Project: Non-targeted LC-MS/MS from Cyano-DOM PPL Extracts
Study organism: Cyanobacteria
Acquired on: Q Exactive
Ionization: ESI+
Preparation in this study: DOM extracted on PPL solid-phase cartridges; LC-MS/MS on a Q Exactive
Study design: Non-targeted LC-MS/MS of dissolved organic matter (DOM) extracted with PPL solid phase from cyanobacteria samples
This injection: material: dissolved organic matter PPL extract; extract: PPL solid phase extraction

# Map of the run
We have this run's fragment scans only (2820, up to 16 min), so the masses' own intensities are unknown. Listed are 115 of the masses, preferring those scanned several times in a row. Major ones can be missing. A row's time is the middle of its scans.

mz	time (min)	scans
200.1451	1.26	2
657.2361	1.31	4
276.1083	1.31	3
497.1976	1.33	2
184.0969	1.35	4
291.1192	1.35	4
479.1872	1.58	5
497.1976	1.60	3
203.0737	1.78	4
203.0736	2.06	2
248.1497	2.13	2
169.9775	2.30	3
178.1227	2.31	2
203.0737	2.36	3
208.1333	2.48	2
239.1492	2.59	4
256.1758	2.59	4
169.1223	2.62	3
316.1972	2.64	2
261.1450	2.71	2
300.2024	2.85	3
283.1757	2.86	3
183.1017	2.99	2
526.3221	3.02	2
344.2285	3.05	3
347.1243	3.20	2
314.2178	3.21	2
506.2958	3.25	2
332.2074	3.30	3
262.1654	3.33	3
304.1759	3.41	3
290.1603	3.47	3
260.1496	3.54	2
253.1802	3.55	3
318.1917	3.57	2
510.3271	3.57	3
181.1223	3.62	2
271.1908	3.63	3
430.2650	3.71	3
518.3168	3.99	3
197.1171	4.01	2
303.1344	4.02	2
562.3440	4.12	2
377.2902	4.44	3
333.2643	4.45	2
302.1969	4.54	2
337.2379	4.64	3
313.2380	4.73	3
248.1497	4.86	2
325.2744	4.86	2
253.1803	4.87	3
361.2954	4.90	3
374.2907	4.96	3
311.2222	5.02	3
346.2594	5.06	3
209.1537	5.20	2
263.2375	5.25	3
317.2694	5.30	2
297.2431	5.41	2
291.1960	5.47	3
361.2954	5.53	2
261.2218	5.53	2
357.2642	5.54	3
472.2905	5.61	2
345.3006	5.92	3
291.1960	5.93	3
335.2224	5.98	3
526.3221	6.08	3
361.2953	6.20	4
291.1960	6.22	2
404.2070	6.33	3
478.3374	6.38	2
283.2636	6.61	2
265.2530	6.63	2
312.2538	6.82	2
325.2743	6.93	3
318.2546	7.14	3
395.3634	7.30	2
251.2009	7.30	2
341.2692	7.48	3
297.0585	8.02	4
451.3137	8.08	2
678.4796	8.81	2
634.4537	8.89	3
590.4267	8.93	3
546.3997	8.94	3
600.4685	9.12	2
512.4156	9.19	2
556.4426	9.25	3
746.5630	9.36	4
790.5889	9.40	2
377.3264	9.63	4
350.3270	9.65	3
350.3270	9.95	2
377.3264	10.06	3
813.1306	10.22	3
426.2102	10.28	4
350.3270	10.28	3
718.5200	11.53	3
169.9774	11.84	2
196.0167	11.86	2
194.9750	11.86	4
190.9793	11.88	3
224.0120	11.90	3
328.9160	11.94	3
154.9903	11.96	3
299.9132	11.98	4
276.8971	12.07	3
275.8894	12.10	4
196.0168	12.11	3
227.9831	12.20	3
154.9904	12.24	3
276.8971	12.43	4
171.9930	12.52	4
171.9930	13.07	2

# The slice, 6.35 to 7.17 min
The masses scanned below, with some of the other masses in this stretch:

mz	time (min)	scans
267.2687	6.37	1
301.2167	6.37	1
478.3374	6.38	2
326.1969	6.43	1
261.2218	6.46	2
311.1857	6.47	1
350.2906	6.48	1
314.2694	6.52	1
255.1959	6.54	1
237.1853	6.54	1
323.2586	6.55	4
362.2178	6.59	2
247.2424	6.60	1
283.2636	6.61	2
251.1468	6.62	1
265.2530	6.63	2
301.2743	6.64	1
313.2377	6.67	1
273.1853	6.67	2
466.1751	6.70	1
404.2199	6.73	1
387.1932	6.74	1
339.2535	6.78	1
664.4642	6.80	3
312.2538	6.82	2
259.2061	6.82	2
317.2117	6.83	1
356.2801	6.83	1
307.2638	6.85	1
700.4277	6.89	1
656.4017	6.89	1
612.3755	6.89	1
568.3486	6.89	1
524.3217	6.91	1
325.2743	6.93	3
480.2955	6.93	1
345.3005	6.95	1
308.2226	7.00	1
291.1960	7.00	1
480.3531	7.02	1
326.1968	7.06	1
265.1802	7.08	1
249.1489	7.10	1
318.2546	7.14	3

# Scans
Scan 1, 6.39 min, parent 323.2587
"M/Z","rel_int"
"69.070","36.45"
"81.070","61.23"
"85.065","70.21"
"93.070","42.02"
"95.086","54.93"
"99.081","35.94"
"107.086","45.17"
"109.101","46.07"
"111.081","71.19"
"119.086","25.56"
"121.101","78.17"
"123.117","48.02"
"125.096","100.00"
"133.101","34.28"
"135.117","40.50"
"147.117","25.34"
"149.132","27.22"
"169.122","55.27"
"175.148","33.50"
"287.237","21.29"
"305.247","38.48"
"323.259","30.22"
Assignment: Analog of FA 18:2;O; mass difference +26.0157, +C2H2. So [M+H]+ of C20H34O3. The formula is firmer than the structure.
Peak assignments:
  69.070 = C5H9+
  81.070 = C6H9+
  85.065 = C5H9O+
  93.070 = C7H9+
  95.086 = C7H11+
  99.081 = C6H11O+
  107.086 = C8H11+
  109.101 = C8H13+
  111.081 = C7H11O+
  119.086 = C9H11+
  121.101 = C9H13+
  123.117 = C9H15+
  125.096 = C8H13O+
  133.101 = C10H13+
  135.117 = C10H15+
  147.117 = C11H15+
  149.132 = C11H17+
  175.148 = C13H19+
  287.237 = C20H31O+ (loss of 2 H2O)
  305.247 = C20H33O2+ (loss of H2O)
  323.259 = C20H35O3+ (precursor)

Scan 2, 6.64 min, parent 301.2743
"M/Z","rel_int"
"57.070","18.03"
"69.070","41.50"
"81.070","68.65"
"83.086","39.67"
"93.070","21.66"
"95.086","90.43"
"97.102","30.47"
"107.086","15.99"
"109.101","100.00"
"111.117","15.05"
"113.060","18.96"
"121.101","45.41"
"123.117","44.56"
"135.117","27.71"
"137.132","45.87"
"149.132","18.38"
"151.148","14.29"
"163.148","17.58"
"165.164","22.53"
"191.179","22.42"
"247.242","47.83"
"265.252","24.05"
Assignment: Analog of MG 18:1; mass difference -56.0262, -C3H4O. So [M+H]+ of C18H36O3. The scaffold is a hypothesis.
Peak assignments:
  57.070 = C4H9+
  69.070 = C5H9+
  81.070 = C6H9+
  83.086 = C6H11+
  93.070 = C7H9+
  95.086 = C7H11+
  97.102 = C7H13+
  107.086 = C8H11+
  109.101 = C8H13+
  111.117 = C8H15+
  121.101 = C9H13+
  123.117 = C9H15+
  135.117 = C10H15+
  137.132 = C10H17+
  149.132 = C11H17+
  151.148 = C11H19+
  163.148 = C12H19+
  165.164 = C12H21+
  247.242 = C18H31+ (loss of 3 H2O)
  265.252 = C18H33O+ (loss of 2 H2O)

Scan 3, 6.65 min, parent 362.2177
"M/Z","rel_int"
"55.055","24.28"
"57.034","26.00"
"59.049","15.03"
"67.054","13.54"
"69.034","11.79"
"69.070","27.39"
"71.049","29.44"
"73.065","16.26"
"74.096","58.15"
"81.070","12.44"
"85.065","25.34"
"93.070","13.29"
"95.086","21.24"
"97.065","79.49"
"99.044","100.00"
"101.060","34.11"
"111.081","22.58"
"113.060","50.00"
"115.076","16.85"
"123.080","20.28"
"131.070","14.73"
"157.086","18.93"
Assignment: Tentative composition C17H32NO7+.
Peak assignments:
  55.055 = C4H7+
  57.034 = C3H5O+
  59.049 = C3H7O+
  67.054 = C5H7+
  69.034 = C4H5O+
  69.070 = C5H9+
  71.049 = C4H7O+
  73.065 = C4H9O+
  81.070 = C6H9+
  85.065 = C5H9O+
  93.070 = C7H9+
  95.086 = C7H11+
  97.065 = C6H9O+
  99.044 = C5H7O2+
  101.060 = C5H9O2+
  111.081 = C7H11O+
  113.060 = C6H9O2+
  115.076 = C6H11O2+
  123.080 = C8H11O+
  131.070 = C6H11O3+
  157.086 = C8H13O3+

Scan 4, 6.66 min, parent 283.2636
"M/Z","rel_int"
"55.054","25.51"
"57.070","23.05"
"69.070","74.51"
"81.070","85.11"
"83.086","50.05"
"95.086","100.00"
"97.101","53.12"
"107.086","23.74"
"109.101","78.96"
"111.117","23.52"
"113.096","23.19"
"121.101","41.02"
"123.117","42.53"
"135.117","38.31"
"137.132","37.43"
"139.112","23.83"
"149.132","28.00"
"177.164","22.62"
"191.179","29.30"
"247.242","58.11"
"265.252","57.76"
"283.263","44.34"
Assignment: Elutes with scan 2, and the two masses fit one molecule, C18H36O3, as [M+H]+ there and [M+H-H2O]+ here. So this ion is probably C18H35O2+.
Peak assignments:
  55.054 = C4H7+
  57.070 = C4H9+
  69.070 = C5H9+
  81.070 = C6H9+
  83.086 = C6H11+
  95.086 = C7H11+
  97.101 = C7H13+
  107.086 = C8H11+
  109.101 = C8H13+
  111.117 = C8H15+
  113.096 = C7H13O+
  121.101 = C9H13+
  123.117 = C9H15+
  135.117 = C10H15+
  137.132 = C10H17+
  139.112 = C9H15O+
  149.132 = C11H17+
  247.242 = C18H31+ (loss of 2 H2O)
  265.252 = C18H33O+ (loss of H2O)
  283.263 = C18H35O2+ (precursor)

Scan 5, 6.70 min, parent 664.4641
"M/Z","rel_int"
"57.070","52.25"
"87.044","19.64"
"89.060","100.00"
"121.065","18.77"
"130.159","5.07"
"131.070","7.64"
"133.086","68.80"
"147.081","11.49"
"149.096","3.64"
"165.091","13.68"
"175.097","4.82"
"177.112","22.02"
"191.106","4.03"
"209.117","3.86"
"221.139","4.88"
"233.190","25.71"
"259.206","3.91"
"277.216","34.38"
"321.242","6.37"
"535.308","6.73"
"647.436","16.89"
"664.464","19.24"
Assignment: Composition C34H66NO11+; not identified further. Class: Benzene and substituted derivatives.
Peak assignments:
  57.070 = C4H9+
  87.044 = C4H7O2+
  89.060 = C4H9O2+
  121.065 = C8H9O+
  131.070 = C6H11O3+
  133.086 = C6H13O3+
  147.081 = C10H11O+
  165.091 = C10H13O2+
  175.097 = C8H15O4+
  177.112 = C8H17O4+
  191.106 = C12H15O2+
  221.139 = C10H21O5+
  233.190 = C16H25O+
  277.216 = C18H29O2+
  321.242 = C20H33O3+
  647.436 = C34H63O11+ (loss of NH3)
  664.464 = C34H66NO11+ (precursor)

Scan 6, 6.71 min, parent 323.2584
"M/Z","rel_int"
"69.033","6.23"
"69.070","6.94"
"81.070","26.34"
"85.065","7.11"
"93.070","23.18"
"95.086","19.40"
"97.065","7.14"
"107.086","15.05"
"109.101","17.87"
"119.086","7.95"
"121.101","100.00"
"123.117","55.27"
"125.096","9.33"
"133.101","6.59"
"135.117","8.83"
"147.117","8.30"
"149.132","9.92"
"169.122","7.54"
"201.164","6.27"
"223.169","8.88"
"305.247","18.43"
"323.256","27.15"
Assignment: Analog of FA 18:2;O; mass difference +26.0157, +C2H2. That gives C20H34O3 ([M+H]+). Suggests C2H2 more (two carbons and a double bond). Treat the relationship as a lead only.
Peak assignments:
  69.033 = C4H5O+
  69.070 = C5H9+
  81.070 = C6H9+
  85.065 = C5H9O+
  93.070 = C7H9+
  95.086 = C7H11+
  97.065 = C6H9O+
  107.086 = C8H11+
  109.101 = C8H13+
  119.086 = C9H11+
  121.101 = C9H13+
  123.117 = C9H15+
  125.096 = C8H13O+
  133.101 = C10H13+
  135.117 = C10H15+
  147.117 = C11H15+
  149.132 = C11H17+
  305.247 = C20H33O2+ (loss of H2O)
  323.256 = C20H35O3+ (precursor)

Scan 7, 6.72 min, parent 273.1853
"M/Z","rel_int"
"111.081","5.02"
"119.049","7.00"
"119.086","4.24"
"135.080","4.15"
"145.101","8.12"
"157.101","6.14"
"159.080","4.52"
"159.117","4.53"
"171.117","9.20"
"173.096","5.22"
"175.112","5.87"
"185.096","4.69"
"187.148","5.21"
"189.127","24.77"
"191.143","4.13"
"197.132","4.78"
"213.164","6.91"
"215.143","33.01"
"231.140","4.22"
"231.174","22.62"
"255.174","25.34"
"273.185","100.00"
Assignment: C18H25O2+; most likely C18H24O2 as [M+H]+. No structure assigned.
Candidates for C18H24O2 [M+H]+, with the chance of each:
  4-oxo-beta-apo-13-carotenone, CC(=O)C=CC=C(C)C=CC1=C(C)C(=O)CCC1(C)C, p=0.30
  something else, p=0.70
Peak assignments:
  111.081 = C7H11O+
  119.049 = C8H7O+
  119.086 = C9H11+
  135.080 = C9H11O+
  145.101 = C11H13+
  157.101 = C12H13+
  159.080 = C11H11O+
  159.117 = C12H15+
  171.117 = C13H15+
  173.096 = C12H13O+
  175.112 = C12H15O+ (loss of C6H10O)
  185.096 = C13H13O+ (loss of C5H12O)
  187.148 = C14H19+ (loss of C4H6O2)
  189.127 = C13H17O+ (loss of C5H8O)
  191.143 = C13H19O+ (loss of C5H6O)
  197.132 = C15H17+ (loss of C3H8O2)
  213.164 = C16H21+ (loss of C2H4O2)
  215.143 = C15H19O+ (loss of C3H6O)
  231.174 = C16H23O+ (loss of C2H2O)
  255.174 = C18H23O+ (loss of H2O)
  273.185 = C18H25O2+ (precursor)

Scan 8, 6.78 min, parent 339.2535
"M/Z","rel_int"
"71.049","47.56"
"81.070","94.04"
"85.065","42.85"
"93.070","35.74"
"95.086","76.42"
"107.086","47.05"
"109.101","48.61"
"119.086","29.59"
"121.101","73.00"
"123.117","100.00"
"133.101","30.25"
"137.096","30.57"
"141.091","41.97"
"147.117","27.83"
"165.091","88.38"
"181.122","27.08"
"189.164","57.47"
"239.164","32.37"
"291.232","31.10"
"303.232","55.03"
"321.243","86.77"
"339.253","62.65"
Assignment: Composition C20H35O4+; not identified further.
Peak assignments:
  71.049 = C4H7O+
  81.070 = C6H9+
  85.065 = C5H9O+
  93.070 = C7H9+
  95.086 = C7H11+
  107.086 = C8H11+
  109.101 = C8H13+
  119.086 = C9H11+
  121.101 = C9H13+
  123.117 = C9H15+
  133.101 = C10H13+
  137.096 = C9H13O+
  141.091 = C8H13O2+
  147.117 = C11H15+
  165.091 = C10H13O2+
  181.122 = C11H17O2+
  189.164 = C14H21+
  239.164 = C14H23O3+
  291.232 = C19H31O2+ (loss of CH4O2)
  303.232 = C20H31O2+ (loss of 2 H2O)
  321.243 = C20H33O3+ (loss of H2O)
  339.253 = C20H35O4+ (precursor)

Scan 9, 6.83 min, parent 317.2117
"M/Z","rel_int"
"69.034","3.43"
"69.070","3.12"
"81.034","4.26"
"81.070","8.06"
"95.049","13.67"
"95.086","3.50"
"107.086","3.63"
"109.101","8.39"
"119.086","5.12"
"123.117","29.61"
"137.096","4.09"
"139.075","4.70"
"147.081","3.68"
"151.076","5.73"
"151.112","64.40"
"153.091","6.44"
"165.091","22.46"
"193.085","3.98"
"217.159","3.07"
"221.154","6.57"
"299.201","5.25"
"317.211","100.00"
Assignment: Composition C20H29O3+; not identified further.
Peak assignments:
  69.034 = C4H5O+
  69.070 = C5H9+
  81.034 = C5H5O+
  81.070 = C6H9+
  95.049 = C6H7O+
  95.086 = C7H11+
  107.086 = C8H11+
  109.101 = C8H13+
  119.086 = C9H11+
  123.117 = C9H15+
  137.096 = C9H13O+
  139.075 = C8H11O2+
  147.081 = C10H11O+
  151.076 = C9H11O2+
  151.112 = C10H15O+
  153.091 = C9H13O2+
  165.091 = C10H13O2+
  193.085 = C11H13O3+
  217.159 = C15H21O+
  221.154 = C14H21O2+ (loss of C6H8O)
  299.201 = C20H27O2+ (loss of H2O)
  317.211 = C20H29O3+ (precursor)

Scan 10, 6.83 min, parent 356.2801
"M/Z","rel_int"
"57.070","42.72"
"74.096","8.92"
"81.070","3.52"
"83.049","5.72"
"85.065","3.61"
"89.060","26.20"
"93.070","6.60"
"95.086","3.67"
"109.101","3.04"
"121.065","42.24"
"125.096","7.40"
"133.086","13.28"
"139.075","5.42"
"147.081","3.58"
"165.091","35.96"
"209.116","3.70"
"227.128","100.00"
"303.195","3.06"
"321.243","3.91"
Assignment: Composition C20H38NO4+; not identified further. Class: Benzene and substituted derivatives.
Peak assignments:
  57.070 = C4H9+
  83.049 = C5H7O+
  93.070 = C7H9+
  121.065 = C8H9O+
  125.096 = C8H13O+
  139.075 = C8H11O2+
  165.091 = C10H13O2+
  227.128 = C12H19O4+

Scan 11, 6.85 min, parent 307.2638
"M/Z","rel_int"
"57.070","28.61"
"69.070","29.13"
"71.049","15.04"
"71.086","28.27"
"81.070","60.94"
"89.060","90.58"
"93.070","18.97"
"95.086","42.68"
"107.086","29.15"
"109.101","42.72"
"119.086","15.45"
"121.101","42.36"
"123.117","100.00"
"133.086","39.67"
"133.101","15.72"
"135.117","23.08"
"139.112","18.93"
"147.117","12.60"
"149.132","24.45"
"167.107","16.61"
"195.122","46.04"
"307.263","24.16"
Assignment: Composition C20H35O2+; not identified further.
Peak assignments:
  57.070 = C4H9+
  69.070 = C5H9+
  71.049 = C4H7O+
  71.086 = C5H11+
  81.070 = C6H9+
  93.070 = C7H9+
  95.086 = C7H11+
  107.086 = C8H11+
  109.101 = C8H13+
  119.086 = C9H11+
  121.101 = C9H13+
  123.117 = C9H15+
  133.101 = C10H13+
  135.117 = C10H15+
  139.112 = C9H15O+
  147.117 = C11H15+
  149.132 = C11H17+
  167.107 = C10H15O2+
  307.263 = C20H35O2+ (precursor)

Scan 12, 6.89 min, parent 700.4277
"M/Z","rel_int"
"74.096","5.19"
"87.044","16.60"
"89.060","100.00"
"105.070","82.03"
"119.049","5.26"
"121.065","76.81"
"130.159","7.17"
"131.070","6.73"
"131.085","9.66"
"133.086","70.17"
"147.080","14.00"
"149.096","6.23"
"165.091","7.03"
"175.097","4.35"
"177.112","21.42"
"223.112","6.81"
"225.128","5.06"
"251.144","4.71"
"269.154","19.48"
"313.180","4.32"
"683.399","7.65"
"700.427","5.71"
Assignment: C36H62NO12+; most likely C36H58O12 as [M+NH4]+. No structure assigned.
Peak assignments:
  87.044 = C4H7O2+
  89.060 = C4H9O2+
  105.070 = C8H9+
  119.049 = C8H7O+
  121.065 = C8H9O+
  131.070 = C6H11O3+
  131.085 = C10H11+
  133.086 = C6H13O3+
  147.080 = C10H11O+
  149.096 = C10H13O+
  165.091 = C10H13O2+
  175.097 = C8H15O4+
  177.112 = C8H17O4+
  223.112 = C16H15O+
  225.128 = C16H17O+
  251.144 = C18H19O+
  269.154 = C18H21O2+
  313.180 = C20H25O3+
  683.399 = C36H59O12+ (loss of NH3)
  700.427 = C36H62NO12+ (precursor)

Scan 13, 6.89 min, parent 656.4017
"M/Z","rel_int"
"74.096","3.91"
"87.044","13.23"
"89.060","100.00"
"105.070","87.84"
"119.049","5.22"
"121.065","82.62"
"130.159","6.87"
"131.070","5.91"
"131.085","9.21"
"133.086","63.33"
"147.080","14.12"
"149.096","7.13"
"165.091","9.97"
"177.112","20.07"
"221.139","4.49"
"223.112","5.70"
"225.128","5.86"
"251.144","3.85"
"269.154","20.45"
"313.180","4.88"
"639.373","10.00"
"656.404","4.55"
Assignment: Composition C34H58NO11+; not identified further.
Peak assignments:
  87.044 = C4H7O2+
  89.060 = C4H9O2+
  105.070 = C8H9+
  119.049 = C8H7O+
  121.065 = C8H9O+
  131.070 = C6H11O3+
  131.085 = C10H11+
  133.086 = C6H13O3+
  147.080 = C10H11O+
  149.096 = C10H13O+
  165.091 = C10H13O2+
  177.112 = C8H17O4+
  221.139 = C10H21O5+
  223.112 = C16H15O+
  225.128 = C16H17O+
  269.154 = C18H21O2+
  313.180 = C20H25O3+
  639.373 = C34H55O11+ (loss of NH3)
  656.404 = C34H58NO11+ (precursor)

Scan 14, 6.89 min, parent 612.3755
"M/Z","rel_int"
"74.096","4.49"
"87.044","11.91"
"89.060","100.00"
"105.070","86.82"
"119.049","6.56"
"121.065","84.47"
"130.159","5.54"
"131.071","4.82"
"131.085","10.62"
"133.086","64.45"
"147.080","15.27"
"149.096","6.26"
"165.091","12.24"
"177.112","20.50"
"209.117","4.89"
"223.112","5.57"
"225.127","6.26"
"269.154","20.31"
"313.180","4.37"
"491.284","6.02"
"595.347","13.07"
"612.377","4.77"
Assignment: Composition C32H54NO10+; not identified further.
Peak assignments:
  87.044 = C4H7O2+
  89.060 = C4H9O2+
  105.070 = C8H9+
  119.049 = C8H7O+
  121.065 = C8H9O+
  131.071 = C6H11O3+
  131.085 = C10H11+
  133.086 = C6H13O3+
  147.080 = C10H11O+
  149.096 = C10H13O+
  165.091 = C10H13O2+
  177.112 = C8H17O4+
  209.117 = C12H17O3+
  223.112 = C16H15O+
  225.127 = C16H17O+
  269.154 = C18H21O2+
  313.180 = C20H25O3+
  491.284 = C24H43O10+
  595.347 = C32H51O10+ (loss of NH3)
  612.377 = C32H54NO10+ (precursor)

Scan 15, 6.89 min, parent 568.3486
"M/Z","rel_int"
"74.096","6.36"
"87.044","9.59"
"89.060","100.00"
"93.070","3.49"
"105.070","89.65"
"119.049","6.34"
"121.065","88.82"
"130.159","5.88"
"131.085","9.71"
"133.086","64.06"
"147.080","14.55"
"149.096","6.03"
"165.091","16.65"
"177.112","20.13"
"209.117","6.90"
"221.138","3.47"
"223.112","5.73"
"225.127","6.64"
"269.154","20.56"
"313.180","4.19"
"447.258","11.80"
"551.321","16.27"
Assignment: Composition C30H50NO9+; not identified further.
Peak assignments:
  87.044 = C4H7O2+
  89.060 = C4H9O2+
  105.070 = C8H9+
  119.049 = C8H7O+
  121.065 = C8H9O+
  131.085 = C10H11+
  133.086 = C6H13O3+
  147.080 = C10H11O+
  149.096 = C10H13O+
  165.091 = C10H13O2+
  177.112 = C8H17O4+
  209.117 = C12H17O3+
  223.112 = C16H15O+
  225.127 = C16H17O+
  269.154 = C18H21O2+
  447.258 = C22H39O9+
  551.321 = C30H47O9+ (loss of NH3)

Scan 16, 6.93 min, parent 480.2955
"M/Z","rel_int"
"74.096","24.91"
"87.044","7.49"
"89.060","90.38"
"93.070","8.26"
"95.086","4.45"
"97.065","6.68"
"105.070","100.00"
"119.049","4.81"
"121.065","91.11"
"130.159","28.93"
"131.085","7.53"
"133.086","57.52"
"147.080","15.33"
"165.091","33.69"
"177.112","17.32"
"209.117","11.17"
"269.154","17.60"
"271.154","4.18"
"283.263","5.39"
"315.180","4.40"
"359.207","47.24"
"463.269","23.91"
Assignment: Composition C26H42NO7+; not identified further.
Peak assignments:
  87.044 = C4H7O2+
  93.070 = C7H9+
  95.086 = C7H11+
  97.065 = C6H9O+
  105.070 = C8H9+
  119.049 = C8H7O+
  121.065 = C8H9O+
  131.085 = C10H11+
  147.080 = C10H11O+
  165.091 = C10H13O2+
  209.117 = C12H17O3+
  271.154 = C14H23O5+
  283.263 = C18H35O2+
  315.180 = C16H27O6+
  359.207 = C18H31O7+
  463.269 = C26H39O7+ (loss of NH3)

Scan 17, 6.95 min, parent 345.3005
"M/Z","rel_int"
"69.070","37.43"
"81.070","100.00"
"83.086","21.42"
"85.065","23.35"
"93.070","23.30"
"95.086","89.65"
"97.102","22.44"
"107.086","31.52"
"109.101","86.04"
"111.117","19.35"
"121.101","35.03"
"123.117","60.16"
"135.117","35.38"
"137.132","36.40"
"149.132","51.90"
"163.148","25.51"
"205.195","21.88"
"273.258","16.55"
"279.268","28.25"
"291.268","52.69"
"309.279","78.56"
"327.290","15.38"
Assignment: C20H41O4+; most likely C20H40O4 as [M+H]+. No structure assigned.
Peak assignments:
  69.070 = C5H9+
  81.070 = C6H9+
  83.086 = C6H11+
  85.065 = C5H9O+
  93.070 = C7H9+
  95.086 = C7H11+
  97.102 = C7H13+
  107.086 = C8H11+
  109.101 = C8H13+
  111.117 = C8H15+
  121.101 = C9H13+
  123.117 = C9H15+
  135.117 = C10H15+
  137.132 = C10H17+
  149.132 = C11H17+
  163.148 = C12H19+
  273.258 = C20H33+
  279.268 = C19H35O+
  291.268 = C20H35O+ (loss of 3 H2O)
  309.279 = C20H37O2+ (loss of 2 H2O)
  327.290 = C20H39O3+ (loss of H2O)

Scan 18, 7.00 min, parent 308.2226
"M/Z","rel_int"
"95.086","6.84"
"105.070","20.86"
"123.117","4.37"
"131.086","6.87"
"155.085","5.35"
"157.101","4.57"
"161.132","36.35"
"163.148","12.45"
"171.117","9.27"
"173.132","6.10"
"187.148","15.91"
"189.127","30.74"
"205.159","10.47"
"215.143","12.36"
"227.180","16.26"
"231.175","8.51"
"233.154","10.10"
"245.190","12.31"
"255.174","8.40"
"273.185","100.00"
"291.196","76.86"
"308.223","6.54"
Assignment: C18H30NO3+; most likely C18H26O3 as [M+NH4]+. No structure assigned.
Peak assignments:
  95.086 = C7H11+
  105.070 = C8H9+
  123.117 = C9H15+
  131.086 = C10H11+
  155.085 = C12H11+
  157.101 = C12H13+
  161.132 = C12H17+
  163.148 = C12H19+
  173.132 = C13H17+
  187.148 = C14H19+
  189.127 = C13H17O+
  205.159 = C14H21O+
  215.143 = C15H19O+
  227.180 = C17H23+
  231.175 = C16H23O+ (loss of C2H7NO2)
  233.154 = C15H21O2+ (loss of C3H9NO)
  245.190 = C17H25O+ (loss of CH5NO2)
  255.174 = C18H23O+ (loss of 2 H2O + NH3)
  273.185 = C18H25O2+ (loss of H2O + NH3)
  291.196 = C18H27O3+ (loss of NH3)
  308.223 = C18H30NO3+ (precursor)

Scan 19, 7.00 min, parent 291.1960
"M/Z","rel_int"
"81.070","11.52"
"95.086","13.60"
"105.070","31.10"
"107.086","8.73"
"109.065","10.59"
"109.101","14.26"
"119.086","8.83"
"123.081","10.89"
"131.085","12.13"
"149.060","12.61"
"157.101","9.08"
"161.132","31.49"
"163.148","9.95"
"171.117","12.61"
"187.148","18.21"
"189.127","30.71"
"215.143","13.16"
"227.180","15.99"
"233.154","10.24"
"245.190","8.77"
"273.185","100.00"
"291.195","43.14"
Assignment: Appears at about the same time as scan 18, and the two masses fit one molecule, C18H26O3, as [M+NH4]+ there and [M+H]+ here. So this ion is probably C18H27O3+.
Peak assignments:
  81.070 = C6H9+
  95.086 = C7H11+
  105.070 = C8H9+
  107.086 = C8H11+
  109.065 = C7H9O+
  109.101 = C8H13+
  119.086 = C9H11+
  123.081 = C8H11O+
  131.085 = C10H11+
  157.101 = C12H13+
  161.132 = C12H17+
  163.148 = C12H19+
  171.117 = C13H15+
  189.127 = C13H17O+
  215.143 = C15H19O+ (loss of C3H8O2)
  233.154 = C15H21O2+ (loss of C3H6O)
  245.190 = C17H25O+ (loss of CH2O2)
  273.185 = C18H25O2+ (loss of H2O)
  291.195 = C18H27O3+ (precursor)

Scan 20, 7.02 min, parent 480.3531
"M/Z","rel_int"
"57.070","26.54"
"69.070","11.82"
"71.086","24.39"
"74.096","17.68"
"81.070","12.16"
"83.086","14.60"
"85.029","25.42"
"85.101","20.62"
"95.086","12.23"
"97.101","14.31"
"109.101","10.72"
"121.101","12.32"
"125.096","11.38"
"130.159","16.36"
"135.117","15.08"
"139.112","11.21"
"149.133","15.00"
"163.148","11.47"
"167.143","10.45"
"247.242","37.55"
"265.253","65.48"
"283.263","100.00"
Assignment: C24H50NO8+; most likely C24H46O8 as [M+NH4]+. No structure assigned. Class: Fatty Acyls.
Peak assignments:
  57.070 = C4H9+
  69.070 = C5H9+
  71.086 = C5H11+
  81.070 = C6H9+
  83.086 = C6H11+
  85.029 = C4H5O2+
  85.101 = C6H13+
  95.086 = C7H11+
  97.101 = C7H13+
  109.101 = C8H13+
  121.101 = C9H13+
  125.096 = C8H13O+
  135.117 = C10H15+
  139.112 = C9H15O+
  149.133 = C11H17+
  163.148 = C12H19+
  167.143 = C11H19O+
  247.242 = C18H31+
  283.263 = C18H35O2+

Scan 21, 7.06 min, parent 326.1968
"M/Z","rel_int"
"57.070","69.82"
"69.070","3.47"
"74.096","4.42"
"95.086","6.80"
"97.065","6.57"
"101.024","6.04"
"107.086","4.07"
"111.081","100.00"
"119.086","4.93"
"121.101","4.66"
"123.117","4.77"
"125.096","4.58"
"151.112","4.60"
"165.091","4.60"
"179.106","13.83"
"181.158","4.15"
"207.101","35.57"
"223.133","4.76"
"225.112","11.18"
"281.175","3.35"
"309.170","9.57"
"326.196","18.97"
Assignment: Tentative composition C17H28NO5+.
Peak assignments:
  57.070 = C4H9+
  95.086 = C7H11+
  97.065 = C6H9O+
  101.024 = C4H5O3+
  107.086 = C8H11+
  111.081 = C7H11O+
  119.086 = C9H11+
  121.101 = C9H13+
  123.117 = C9H15+
  125.096 = C8H13O+
  151.112 = C10H15O+
  165.091 = C10H13O2+
  179.106 = C11H15O2+
  181.158 = C12H21O+
  207.101 = C12H15O3+
  223.133 = C13H19O3+
  225.112 = C12H17O4+
  309.170 = C17H25O5+ (loss of NH3)
  326.196 = C17H28NO5+ (precursor)

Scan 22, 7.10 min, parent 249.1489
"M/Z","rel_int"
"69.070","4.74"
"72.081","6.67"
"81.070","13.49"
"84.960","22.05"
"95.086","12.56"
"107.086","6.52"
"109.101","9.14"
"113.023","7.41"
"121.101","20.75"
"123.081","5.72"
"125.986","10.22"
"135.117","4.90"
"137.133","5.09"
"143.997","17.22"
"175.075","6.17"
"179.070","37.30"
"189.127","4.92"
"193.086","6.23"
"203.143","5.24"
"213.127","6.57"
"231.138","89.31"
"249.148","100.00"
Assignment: C15H21O3+; most likely C15H20O3 as [M+H]+. No structure assigned.
Peak assignments:
  69.070 = C5H9+
  81.070 = C6H9+
  95.086 = C7H11+
  107.086 = C8H11+
  109.101 = C8H13+
  113.023 = C5H5O3+
  121.101 = C9H13+
  123.081 = C8H11O+
  135.117 = C10H15+
  137.133 = C10H17+
  175.075 = C11H11O2+ (loss of C4H10O)
  179.070 = C10H11O3+ (loss of C5H10)
  189.127 = C13H17O+ (loss of C2H4O2)
  193.086 = C11H13O3+ (loss of C4H8)
  203.143 = C14H19O+ (loss of CH2O2)
  213.127 = C15H17O+ (loss of 2 H2O)
  231.138 = C15H19O2+ (loss of H2O)
  249.148 = C15H21O3+ (precursor)

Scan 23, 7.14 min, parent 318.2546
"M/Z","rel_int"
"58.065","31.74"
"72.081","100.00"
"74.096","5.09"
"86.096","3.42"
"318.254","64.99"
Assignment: Composition C19H32N3O+; not identified further.
Peak assignments:
  58.065 = C3H8N+
  72.081 = C4H10N+
  74.096 = C4H12N+
  318.254 = C19H32N3O+ (precursor)

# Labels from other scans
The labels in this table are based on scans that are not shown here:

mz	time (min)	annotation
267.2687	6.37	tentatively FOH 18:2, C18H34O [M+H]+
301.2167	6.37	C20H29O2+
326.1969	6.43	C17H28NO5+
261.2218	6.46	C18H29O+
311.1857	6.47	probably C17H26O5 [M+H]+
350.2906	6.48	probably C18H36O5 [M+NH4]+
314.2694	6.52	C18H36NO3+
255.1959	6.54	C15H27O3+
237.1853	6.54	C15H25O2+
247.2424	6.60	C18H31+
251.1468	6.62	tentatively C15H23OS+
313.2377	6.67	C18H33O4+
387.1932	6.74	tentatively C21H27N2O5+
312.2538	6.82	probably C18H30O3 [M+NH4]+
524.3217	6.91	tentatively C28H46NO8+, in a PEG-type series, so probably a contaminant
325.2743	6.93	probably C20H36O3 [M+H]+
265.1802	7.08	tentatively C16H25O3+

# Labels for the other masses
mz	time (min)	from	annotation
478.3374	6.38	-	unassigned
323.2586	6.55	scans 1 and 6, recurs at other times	probably C20H34O3 [M+H]+ (perhaps background, or a peak's tail)
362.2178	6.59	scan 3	tentatively C17H32NO7+
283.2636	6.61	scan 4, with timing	probably [M+H-H2O]+ of the molecule that gives 301.2743 (C18H36O3)
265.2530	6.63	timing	probably [M+H-2H2O]+ of the molecule that gives 301.2743 (C18H36O3)
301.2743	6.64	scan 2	probably C18H36O3 [M+H]+
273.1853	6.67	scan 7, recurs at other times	probably C18H24O2 [M+H]+ (perhaps background, or a peak's tail)
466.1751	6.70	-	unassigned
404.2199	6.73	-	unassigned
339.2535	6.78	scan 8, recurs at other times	C20H35O4+ (perhaps background, or a peak's tail)
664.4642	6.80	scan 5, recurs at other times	C34H66NO11+ (perhaps background, or a peak's tail)
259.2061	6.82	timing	probably [M+H-2H2O]+ of the molecule that gives 312.2538 (C18H30O3)
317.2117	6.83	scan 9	C20H29O3+
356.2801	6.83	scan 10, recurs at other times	C20H38NO4+ (perhaps background, or a peak's tail)
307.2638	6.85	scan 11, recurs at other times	C20H35O2+ (perhaps background, or a peak's tail)
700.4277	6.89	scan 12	probably C36H58O12 [M+NH4]+, in a PEG-type series, so probably a contaminant
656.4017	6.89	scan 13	C34H58NO11+, in a PEG-type series, so probably a contaminant
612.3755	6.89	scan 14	C32H54NO10+, in a PEG-type series, so probably a contaminant
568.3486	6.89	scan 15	C30H50NO9+, in a PEG-type series, so probably a contaminant
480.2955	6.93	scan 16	C26H42NO7+, in a PEG-type series, so probably a contaminant
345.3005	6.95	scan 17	probably C20H40O4 [M+H]+
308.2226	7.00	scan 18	probably C18H26O3 [M+NH4]+
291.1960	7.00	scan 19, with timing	probably [M+H]+ of the molecule that gives 308.2226 (C18H26O3)
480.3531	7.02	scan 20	probably C24H46O8 [M+NH4]+
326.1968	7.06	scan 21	tentatively C17H28NO5+
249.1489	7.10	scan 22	probably C15H20O3 [M+H]+
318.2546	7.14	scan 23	C19H32N3O+

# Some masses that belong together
- At 6.64 min, 3 masses probably come from one molecule, C18H36O3: 301.2743 [M+H]+, 283.2636 [M+H-H2O]+ and 265.2530 [M+H-2H2O]+.
- At 6.82 min, 2 masses probably come from one molecule, C18H30O3: 312.2538 [M+NH4]+ and 259.2061 [M+H-2H2O]+.
- At 7.00 min, 2 masses probably come from one molecule, C18H26O3: 308.2226 [M+NH4]+ and 291.1960 [M+H]+.